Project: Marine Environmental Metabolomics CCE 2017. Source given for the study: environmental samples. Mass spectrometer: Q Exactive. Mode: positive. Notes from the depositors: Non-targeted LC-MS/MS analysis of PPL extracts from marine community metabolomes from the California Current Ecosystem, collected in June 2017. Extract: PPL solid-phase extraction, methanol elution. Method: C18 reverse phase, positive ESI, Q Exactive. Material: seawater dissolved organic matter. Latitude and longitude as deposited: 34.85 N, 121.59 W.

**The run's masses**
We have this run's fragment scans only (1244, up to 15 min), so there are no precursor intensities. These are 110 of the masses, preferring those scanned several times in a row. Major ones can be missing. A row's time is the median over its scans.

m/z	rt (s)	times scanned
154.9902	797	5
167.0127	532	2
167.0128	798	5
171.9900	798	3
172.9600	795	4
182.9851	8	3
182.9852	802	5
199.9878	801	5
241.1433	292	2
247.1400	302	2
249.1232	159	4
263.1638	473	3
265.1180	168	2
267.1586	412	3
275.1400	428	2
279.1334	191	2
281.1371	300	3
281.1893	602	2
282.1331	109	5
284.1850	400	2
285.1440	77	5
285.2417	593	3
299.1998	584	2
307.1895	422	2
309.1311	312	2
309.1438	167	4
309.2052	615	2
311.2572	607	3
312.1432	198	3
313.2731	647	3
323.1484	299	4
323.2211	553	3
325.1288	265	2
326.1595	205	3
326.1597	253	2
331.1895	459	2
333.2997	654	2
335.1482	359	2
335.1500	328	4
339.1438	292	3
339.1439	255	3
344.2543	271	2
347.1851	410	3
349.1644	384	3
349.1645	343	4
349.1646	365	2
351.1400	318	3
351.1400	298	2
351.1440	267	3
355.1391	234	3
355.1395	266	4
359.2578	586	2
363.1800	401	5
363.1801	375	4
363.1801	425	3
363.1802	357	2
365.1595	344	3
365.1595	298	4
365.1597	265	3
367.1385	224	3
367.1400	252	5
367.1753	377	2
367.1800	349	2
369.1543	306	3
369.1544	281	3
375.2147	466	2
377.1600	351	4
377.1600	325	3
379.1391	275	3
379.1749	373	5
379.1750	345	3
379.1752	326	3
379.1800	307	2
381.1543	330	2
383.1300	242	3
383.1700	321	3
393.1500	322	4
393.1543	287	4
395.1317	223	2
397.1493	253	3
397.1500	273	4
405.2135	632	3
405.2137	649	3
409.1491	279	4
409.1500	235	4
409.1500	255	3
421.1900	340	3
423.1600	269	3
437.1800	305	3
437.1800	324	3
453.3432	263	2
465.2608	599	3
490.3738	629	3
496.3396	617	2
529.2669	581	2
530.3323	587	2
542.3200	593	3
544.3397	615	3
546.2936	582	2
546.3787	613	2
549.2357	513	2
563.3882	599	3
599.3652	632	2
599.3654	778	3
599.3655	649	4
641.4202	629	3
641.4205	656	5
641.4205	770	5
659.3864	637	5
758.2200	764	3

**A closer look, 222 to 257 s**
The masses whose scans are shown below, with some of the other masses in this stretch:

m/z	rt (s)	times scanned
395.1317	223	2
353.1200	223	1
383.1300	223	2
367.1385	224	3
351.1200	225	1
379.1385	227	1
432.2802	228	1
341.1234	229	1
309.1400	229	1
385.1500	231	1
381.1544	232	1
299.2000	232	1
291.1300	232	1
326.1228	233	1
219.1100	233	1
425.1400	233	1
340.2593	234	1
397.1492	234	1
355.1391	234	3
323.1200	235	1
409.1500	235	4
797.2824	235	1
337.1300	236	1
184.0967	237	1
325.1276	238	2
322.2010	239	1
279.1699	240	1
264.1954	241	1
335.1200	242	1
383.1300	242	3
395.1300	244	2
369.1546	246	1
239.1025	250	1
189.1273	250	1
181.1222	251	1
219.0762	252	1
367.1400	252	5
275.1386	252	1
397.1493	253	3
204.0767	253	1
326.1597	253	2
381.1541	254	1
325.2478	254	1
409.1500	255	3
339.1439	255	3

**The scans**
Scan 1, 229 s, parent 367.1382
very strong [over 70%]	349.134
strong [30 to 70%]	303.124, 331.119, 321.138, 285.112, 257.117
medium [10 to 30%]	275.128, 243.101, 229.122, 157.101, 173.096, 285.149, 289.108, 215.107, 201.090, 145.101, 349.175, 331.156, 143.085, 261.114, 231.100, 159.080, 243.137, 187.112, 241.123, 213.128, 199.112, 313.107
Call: Mass differences fit 3 H2O to 313.107. By mass alone: 157.101 C12H13+, 143.085 C11H11+. No formula scored well. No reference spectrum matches.

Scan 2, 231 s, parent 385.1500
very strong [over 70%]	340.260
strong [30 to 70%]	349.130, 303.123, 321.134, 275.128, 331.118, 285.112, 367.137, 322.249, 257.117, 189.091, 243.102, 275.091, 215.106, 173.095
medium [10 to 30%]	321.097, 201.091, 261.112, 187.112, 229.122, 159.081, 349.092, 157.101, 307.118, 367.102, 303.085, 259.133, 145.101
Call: C18H25O9+; most likely C18H24O9 as [M+H]+. No structure assigned.
Peak formulas, by exact mass: 349.130 C18H21O7+ loss of 2 H2O; 331.118 C18H19O6+ loss of 3 H2O; 321.134 C17H21O6+ loss of CH2O2 + H2O; 321.097 C16H17O7+; 307.118 C16H19O6+ loss of C2H6O3; 303.123 C17H19O5+; 303.085 C16H15O6+; 285.112 C17H17O4+; 275.128 C16H19O4+ loss of C2H6O5; 275.091 C15H15O5+; 261.112 C15H17O4+ loss of C3H8O5; 259.133 C16H19O3+ loss of C2H6O6; 257.117 C16H17O3+; 243.102 C15H15O3+; 229.122 C15H17O2+ loss of C3H8O7; 215.106 C14H15O2+ loss of C4H10O7; 201.091 C13H13O2+ loss of C5H12O7; 189.091 C12H13O2+ loss of C6H12O7; 187.112 C13H15O+ loss of C5H10O8; 173.095 C12H13O+; 159.081 C11H11O+; 157.101 C12H13+

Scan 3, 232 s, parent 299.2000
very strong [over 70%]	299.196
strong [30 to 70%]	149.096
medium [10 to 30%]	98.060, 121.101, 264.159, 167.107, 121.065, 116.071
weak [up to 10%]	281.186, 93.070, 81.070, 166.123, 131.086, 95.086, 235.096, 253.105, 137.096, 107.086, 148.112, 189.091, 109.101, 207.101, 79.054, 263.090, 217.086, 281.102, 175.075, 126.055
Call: By mass alone: 149.096 C10H13O+, 148.112 C10H14N+, 137.096 C9H13O+, 131.086 C10H11+, 121.101 C9H13+, 121.065 C8H9O+, 109.101 C8H13+, 107.086 C8H11+, 98.060 C5H8NO+, 95.086 C7H11+, 93.070 C7H9+, 81.070 C6H9+, 79.054 C6H7+. No formula scored well. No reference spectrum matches.

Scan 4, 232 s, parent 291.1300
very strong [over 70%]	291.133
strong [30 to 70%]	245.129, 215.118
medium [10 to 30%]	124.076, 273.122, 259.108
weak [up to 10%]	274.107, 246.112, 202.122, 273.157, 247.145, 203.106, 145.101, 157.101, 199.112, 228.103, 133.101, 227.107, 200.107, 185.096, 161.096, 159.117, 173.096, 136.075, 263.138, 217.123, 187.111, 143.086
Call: By mass alone: 136.075 C8H10NO+, 124.076 C7H10NO+. No formula scored well. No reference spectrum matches.

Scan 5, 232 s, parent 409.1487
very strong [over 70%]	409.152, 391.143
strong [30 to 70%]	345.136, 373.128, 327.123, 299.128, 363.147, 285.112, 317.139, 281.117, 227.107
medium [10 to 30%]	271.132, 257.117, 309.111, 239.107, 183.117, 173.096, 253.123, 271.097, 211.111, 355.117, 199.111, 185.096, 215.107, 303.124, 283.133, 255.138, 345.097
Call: Mass differences fit 2 H2O to 373.128, 3 H2O to 355.117. No formula scored well. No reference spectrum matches.

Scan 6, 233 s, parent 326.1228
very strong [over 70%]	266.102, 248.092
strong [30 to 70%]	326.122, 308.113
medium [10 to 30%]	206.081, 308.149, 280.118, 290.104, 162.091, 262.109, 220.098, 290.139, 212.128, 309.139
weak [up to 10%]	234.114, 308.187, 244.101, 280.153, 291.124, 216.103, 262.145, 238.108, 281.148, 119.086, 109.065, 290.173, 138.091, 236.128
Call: [M+H]+ of C15H19NO7; a weak lead is O=C(O)CCCC(NC(Cc1ccc(O)cc1)C(=O)O)C(=O)O or something close to it.
Candidates for C15H19NO7 [M+H]+, with the chance of each: O=C(O)CCCC(NC(Cc1ccc(O)cc1)C(=O)O)C(=O)O 28%; CC(=O)OC(C)C(NC(Cc1ccc(O)cc1)C(=O)O)C(=O)O 18%; something else 54%
Peak formulas, by exact mass: 326.122 precursor; 308.113 C15H18NO6+ loss of H2O; 280.118 C14H18NO5+ loss of CH2O2; 266.102 C13H16NO5+ loss of C2H4O2; 248.092 C13H14NO4+ loss of C2H6O3; 238.108 C12H16NO4+ loss of C3H4O3; 216.103 C13H14NO2+ loss of C2H6O5; 212.128 C11H18NO3+ loss of C4H2O4; 206.081 C11H12NO3+ loss of C4H8O4; 162.091 C10H12NO+ loss of C5H8O6; 119.086 C9H11+; 109.065 C7H9O+

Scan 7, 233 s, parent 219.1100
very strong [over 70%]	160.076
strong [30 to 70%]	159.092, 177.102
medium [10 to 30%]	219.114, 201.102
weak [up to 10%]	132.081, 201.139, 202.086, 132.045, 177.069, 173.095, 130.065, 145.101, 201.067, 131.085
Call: Tentative formulas, best first: C10H16N2NaO2+ 0.14. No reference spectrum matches.

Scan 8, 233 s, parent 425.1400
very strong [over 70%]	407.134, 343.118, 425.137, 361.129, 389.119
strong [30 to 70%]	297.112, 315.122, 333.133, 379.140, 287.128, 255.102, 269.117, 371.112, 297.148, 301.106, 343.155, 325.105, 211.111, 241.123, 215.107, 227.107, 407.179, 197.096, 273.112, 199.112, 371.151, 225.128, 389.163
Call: Probably not a sample metabolite as such: calcium adduct ion, CaC15H31NO8S+. This scan alone may not settle the call.

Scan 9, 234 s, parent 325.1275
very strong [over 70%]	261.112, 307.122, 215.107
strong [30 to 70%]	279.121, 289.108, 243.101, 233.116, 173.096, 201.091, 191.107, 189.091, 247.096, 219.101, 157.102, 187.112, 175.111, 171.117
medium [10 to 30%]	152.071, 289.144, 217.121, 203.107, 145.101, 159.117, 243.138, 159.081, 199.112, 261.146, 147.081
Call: Mass differences fit CH2O2 + H2O to 261.112. By mass alone: 171.117 C13H15+, 159.117 C12H15+, 157.102 C12H13+, 152.071 C8H10NO2+. No formula scored well. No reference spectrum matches.

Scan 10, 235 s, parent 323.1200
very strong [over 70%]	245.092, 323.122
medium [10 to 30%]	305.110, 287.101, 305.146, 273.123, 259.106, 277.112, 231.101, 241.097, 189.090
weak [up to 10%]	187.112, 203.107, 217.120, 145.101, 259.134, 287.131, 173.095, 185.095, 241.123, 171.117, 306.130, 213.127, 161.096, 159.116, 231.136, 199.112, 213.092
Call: Probably not a sample metabolite as such: calcium adduct ion, CaC15H24N2OCl+.

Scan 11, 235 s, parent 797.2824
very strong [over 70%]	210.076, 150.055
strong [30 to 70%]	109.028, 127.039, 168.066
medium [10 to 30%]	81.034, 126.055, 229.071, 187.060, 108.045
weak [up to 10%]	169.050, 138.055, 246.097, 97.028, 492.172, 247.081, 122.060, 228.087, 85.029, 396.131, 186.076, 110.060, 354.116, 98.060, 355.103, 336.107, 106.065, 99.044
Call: Best ion formula, uncertain: C32H49N2O21+.
Peak formulas, by exact mass: 492.172 C20H30NO13+; 247.081 C10H15O7+; 246.097 C10H16NO6+; 229.071 C10H13O6+; 228.087 C10H14NO5+; 210.076 C10H12NO4+; 187.060 C8H11O5+; 186.076 C8H12NO4+; 169.050 C8H9O4+; 168.066 C8H10NO3+; 150.055 C8H8NO2+; 138.055 C7H8NO2+; 127.039 C6H7O3+; 126.055 C6H8NO2+; 122.060 C7H8NO+; 109.028 C6H5O2+; 108.045 C6H6NO+; 97.028 C5H5O2+; 85.029 C4H5O2+; 81.034 C5H5O+

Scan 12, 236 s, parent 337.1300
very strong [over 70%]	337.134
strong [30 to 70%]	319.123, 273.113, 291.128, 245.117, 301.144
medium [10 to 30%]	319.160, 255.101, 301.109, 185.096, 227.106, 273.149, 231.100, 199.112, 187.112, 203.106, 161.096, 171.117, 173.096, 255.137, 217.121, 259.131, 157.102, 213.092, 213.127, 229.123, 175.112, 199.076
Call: The ion is C17H21O7+.
Peak formulas, by exact mass: 273.113 C16H17O4+ loss of CH2O2 + H2O; 255.101 C16H15O3+; 245.117 C15H17O3+ loss of C2H4O4; 229.123 C15H17O2+ loss of C2H4O5; 227.106 C15H15O2+ loss of C2H6O5; 217.121 C14H17O2+ loss of C3H4O5; 213.127 C15H17O+ loss of C2H4O6; 203.106 C13H15O2+ loss of C4H6O5; 199.112 C14H15O+ loss of C3H6O6; 199.076 C13H11O2+ loss of C4H10O5; 187.112 C13H15O+ loss of C4H6O6; 185.096 C13H13O+ loss of C4H8O6; 175.112 C12H15O+ loss of C5H6O6; 173.096 C12H13O+ loss of C5H8O6; 171.117 C13H15+ loss of C4H6O7; 161.096 C11H13O+ loss of C6H8O6; 157.102 C12H13+ loss of C5H8O7

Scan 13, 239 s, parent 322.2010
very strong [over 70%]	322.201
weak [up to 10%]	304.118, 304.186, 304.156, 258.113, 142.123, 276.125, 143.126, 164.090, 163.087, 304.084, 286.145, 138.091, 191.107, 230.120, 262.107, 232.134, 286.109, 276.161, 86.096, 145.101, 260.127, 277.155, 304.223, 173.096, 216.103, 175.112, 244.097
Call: Best ion formula, uncertain: C18H28NO4+.

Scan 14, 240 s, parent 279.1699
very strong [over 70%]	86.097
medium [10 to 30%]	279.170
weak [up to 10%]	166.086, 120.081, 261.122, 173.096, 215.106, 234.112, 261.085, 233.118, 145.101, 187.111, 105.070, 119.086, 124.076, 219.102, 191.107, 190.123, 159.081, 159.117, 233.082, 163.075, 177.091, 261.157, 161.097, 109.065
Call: [M+H]+ of C15H22N2O3; a weak lead is H-Leu-Phe-OH, CC(C)CC(N)C(=O)NC(Cc1ccccc1)C(=O)O or something close to it. Likely class: Carboxylic acids and derivatives.
Candidates for C15H22N2O3 [M+H]+, with the chance of each: H-Leu-Phe-OH, CC(C)CC(N)C(=O)NC(Cc1ccccc1)C(=O)O 27%; H-Ile-Phe, CCC(C)C(N)C(=O)NC(Cc1ccccc1)C(=O)O 7%; something else 66%
Peak formulas, by exact mass: 279.170 precursor; 166.086 C9H12NO2+ loss of C6H11NO; 120.081 C8H10N+ loss of C7H13NO3; 86.097 C5H12N+ loss of C10H11NO3

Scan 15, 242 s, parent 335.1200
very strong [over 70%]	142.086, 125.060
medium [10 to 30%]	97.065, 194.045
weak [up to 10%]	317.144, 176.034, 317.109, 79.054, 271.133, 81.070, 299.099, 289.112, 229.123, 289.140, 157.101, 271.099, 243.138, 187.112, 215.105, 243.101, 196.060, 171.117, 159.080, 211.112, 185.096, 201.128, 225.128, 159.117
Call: By mass alone: 142.086 C7H12NO2+, 125.060 C7H9O2+, 97.065 C6H9O+, 81.070 C6H9+, 79.054 C6H7+. No formula scored well. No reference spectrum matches.

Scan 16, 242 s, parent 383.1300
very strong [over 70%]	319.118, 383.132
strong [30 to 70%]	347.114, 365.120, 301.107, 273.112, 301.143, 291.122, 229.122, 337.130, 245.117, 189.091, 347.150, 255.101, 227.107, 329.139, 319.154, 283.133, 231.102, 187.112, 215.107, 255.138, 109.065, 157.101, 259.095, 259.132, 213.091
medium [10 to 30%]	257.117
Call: Probably not a sample metabolite as such: calcium adduct ion, CaC18H28O4Cl+.

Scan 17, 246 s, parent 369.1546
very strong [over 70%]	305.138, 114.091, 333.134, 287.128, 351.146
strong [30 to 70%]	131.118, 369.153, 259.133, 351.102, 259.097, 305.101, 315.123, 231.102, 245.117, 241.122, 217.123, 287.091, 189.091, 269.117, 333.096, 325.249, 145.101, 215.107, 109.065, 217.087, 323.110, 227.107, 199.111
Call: Probably not a sample metabolite as such: calcium adduct ion, CaC12H29N2O8+.

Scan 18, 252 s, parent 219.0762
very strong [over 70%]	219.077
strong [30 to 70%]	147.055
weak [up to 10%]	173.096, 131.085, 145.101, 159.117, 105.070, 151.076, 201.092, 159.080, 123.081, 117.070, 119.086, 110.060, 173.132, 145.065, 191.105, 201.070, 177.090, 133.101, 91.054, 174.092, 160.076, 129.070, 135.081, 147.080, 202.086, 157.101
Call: [M+H]+ of C11H10N2O3; a weak lead is O=C(O)CCn1cnc2ccccc2c1=O or something close to it.
Candidates for C11H10N2O3 [M+H]+, with the chance of each: O=C(O)CCn1cnc2ccccc2c1=O 14%; 2-(4-oxoquinazolin-3(4H)-yl)propanoic acid, CC(C(=O)O)n1cnc2ccccc2c1=O 3%; something else 83%
Peak formulas, by exact mass: 219.077 precursor; 151.076 C9H11O2+ loss of C2N2O; 147.055 C8H7N2O+ loss of C3H4O2; 145.065 C10H9O+ loss of CH2N2O2; 131.085 C10H11+ loss of CN2O3; 123.081 C8H11O+ loss of C3N2O2; 119.086 C9H11+ loss of C2N2O3; 117.070 C9H9+ loss of C2H2N2O3; 110.060 C6H8NO+ loss of C5H3NO2; 105.070 C8H9+ loss of C3H2N2O3

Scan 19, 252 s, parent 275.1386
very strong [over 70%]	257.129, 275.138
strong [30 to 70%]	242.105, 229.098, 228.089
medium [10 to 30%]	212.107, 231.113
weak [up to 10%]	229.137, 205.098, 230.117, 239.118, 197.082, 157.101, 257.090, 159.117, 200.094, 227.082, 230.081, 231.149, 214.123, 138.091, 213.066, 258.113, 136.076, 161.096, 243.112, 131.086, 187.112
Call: C15H19N2O3+; most likely C15H18N2O3 as [M+H]+. No structure assigned.
Peak formulas, by exact mass: 275.138 precursor; 257.129 C15H17N2O2+ loss of H2O; 242.105 C14H14N2O2+•; 239.118 C15H15N2O+ loss of 2 H2O; 231.113 C13H15N2O2+ loss of C2H4O; 230.117 C14H16NO2+ loss of CH3NO; 228.089 C13H12N2O2+•; 212.107 C14H14NO+ loss of CH5NO2; 205.098 C11H13N2O2+ loss of C4H6O; 159.117 C12H15+ loss of C3H4N2O3; 157.101 C12H13+ loss of C3H6N2O3

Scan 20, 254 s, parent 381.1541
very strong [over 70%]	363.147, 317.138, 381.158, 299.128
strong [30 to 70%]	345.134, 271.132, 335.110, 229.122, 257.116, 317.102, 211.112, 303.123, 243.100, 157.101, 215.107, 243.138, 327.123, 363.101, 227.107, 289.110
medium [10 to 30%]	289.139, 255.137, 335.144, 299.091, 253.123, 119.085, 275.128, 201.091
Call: Mass differences fit 2 H2O to 345.134, 3 H2O to 327.123, CH2O2 + H2O to 317.138, C6H12O6 to 201.091. By mass alone: 157.101 C12H13+, 119.085 C9H11+. No formula scored well. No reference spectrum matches.

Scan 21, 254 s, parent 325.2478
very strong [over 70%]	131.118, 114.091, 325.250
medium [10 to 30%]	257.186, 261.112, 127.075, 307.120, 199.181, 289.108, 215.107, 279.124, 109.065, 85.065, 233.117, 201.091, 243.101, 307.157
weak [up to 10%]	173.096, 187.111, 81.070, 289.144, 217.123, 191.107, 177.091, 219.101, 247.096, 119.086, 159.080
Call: Best ion formula, uncertain: C18H33N2O3+.
Peak formulas, by exact mass: 325.250 precursor; 257.186 C13H25N2O3+ loss of C5H8; 199.181 C11H23N2O+ loss of C7H10O2; 177.091 C11H13O2+; 173.096 C12H13O+; 159.080 C11H11O+; 131.118 C6H15N2O+ loss of C12H18O2; 127.075 C7H11O2+ loss of C11H22N2O; 119.086 C9H11+; 114.091 C6H12NO+; 109.065 C7H9O+; 85.065 C5H9O+; 81.070 C6H9+

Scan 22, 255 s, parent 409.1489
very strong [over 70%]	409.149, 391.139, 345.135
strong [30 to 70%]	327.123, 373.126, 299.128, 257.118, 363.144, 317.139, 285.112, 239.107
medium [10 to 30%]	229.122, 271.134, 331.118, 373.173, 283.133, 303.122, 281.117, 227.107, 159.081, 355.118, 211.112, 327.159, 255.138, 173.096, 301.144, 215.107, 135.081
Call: [M+H]+ of C20H24O9; a weak lead is Eurycomanone, C=C1C(O)C2(O)OCC34C(CC5C(C)=CC(=O)C(O)C5(C)C23)OC(=O)C(O)C14O or something close to it.
Candidates for C20H24O9 [M+H]+, with the chance of each: Eurycomanone, C=C1C(O)C2(O)OCC34C(CC5C(C)=CC(=O)C(O)C5(C)C23)OC(=O)C(O)C14O 19%; CC1C(=O)OC2C(O)C34C5CC(C(C)(C)C)C36CC(=O)OC6OC4(C(=O)O5)C12O 9%; CC1=CC(=O)C(O)C2(C)C1CC1OC(=O)C(O)C3(O)C(C)C4(O)C(=O)OCC13C42 7%; something else 65%
Peak formulas, by exact mass: 409.149 precursor; 391.139 C20H23O8+ loss of H2O; 363.144 C19H23O7+ loss of CH2O2; 355.118 C20H19O6+ loss of 3 H2O; 345.135 C19H21O6+ loss of CH2O2 + H2O; 331.118 C18H19O6+ loss of C2H6O3; 327.123 C19H19O5+; 317.139 C18H21O5+ loss of C2H4O4; 303.122 C17H19O5+ loss of C3H6O4; 301.144 C18H21O4+ loss of C2H4O5; 299.128 C18H19O4+ loss of C2H6O5; 285.112 C17H17O4+ loss of C3H8O5; 283.133 C18H19O3+ loss of C2H6O6; 281.117 C18H17O3+; 271.134 C17H19O3+ loss of C3H6O6; 257.118 C16H17O3+ loss of C4H8O6; 255.138 C17H19O2+ loss of C3H6O7; 239.107 C16H15O2+ loss of C4H10O7; 229.122 C15H17O2+ loss of C5H8O7; 227.107 C15H15O2+ loss of C5H10O7; 215.107 C14H15O2+ loss of C6H10O7; 211.112 C15H15O+ loss of C5H10O8; 173.096 C12H13O+; 159.081 C11H11O+; 135.081 C9H11O+

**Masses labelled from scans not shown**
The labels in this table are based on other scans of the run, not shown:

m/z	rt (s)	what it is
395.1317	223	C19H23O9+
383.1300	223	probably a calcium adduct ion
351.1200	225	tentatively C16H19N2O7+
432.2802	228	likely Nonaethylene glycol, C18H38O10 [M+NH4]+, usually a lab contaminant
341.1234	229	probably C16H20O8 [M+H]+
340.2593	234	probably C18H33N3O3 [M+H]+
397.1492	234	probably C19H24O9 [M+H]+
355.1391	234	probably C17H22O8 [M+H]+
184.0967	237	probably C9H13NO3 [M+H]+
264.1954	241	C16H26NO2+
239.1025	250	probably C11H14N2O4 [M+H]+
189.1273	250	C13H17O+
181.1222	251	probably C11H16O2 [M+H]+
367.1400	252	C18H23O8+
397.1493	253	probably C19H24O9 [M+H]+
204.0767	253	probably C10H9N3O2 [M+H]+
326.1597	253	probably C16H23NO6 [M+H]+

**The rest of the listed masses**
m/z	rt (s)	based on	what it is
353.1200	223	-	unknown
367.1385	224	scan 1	unknown
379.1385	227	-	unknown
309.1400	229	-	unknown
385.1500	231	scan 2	probably C18H24O9 [M+H]+
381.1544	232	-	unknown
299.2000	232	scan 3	unknown
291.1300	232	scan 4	unknown
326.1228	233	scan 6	tentatively O=C(O)CCCC(NC(Cc1ccc(O)cc1)C(=O)O)C(=O)O or an isomer, C15H19NO7 [M+H]+
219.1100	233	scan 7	unknown
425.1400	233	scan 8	probably a calcium adduct ion
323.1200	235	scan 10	probably a calcium adduct ion
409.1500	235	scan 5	unknown
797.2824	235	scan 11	tentatively C32H49N2O21+
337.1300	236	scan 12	C17H21O7+
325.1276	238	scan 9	unknown
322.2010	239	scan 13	tentatively C18H28NO4+
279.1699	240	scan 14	tentatively H-Leu-Phe-OH or an isomer, C15H22N2O3 [M+H]+
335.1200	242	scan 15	unknown
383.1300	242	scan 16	probably a calcium adduct ion
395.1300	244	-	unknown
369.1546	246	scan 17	probably a calcium adduct ion
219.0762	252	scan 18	tentatively O=C(O)CCn1cnc2ccccc2c1=O or an isomer, C11H10N2O3 [M+H]+
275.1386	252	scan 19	probably C15H18N2O3 [M+H]+
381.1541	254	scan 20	unknown
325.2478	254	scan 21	tentatively C18H33N2O3+
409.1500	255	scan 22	tentatively Eurycomanone or an isomer, C20H24O9 [M+H]+
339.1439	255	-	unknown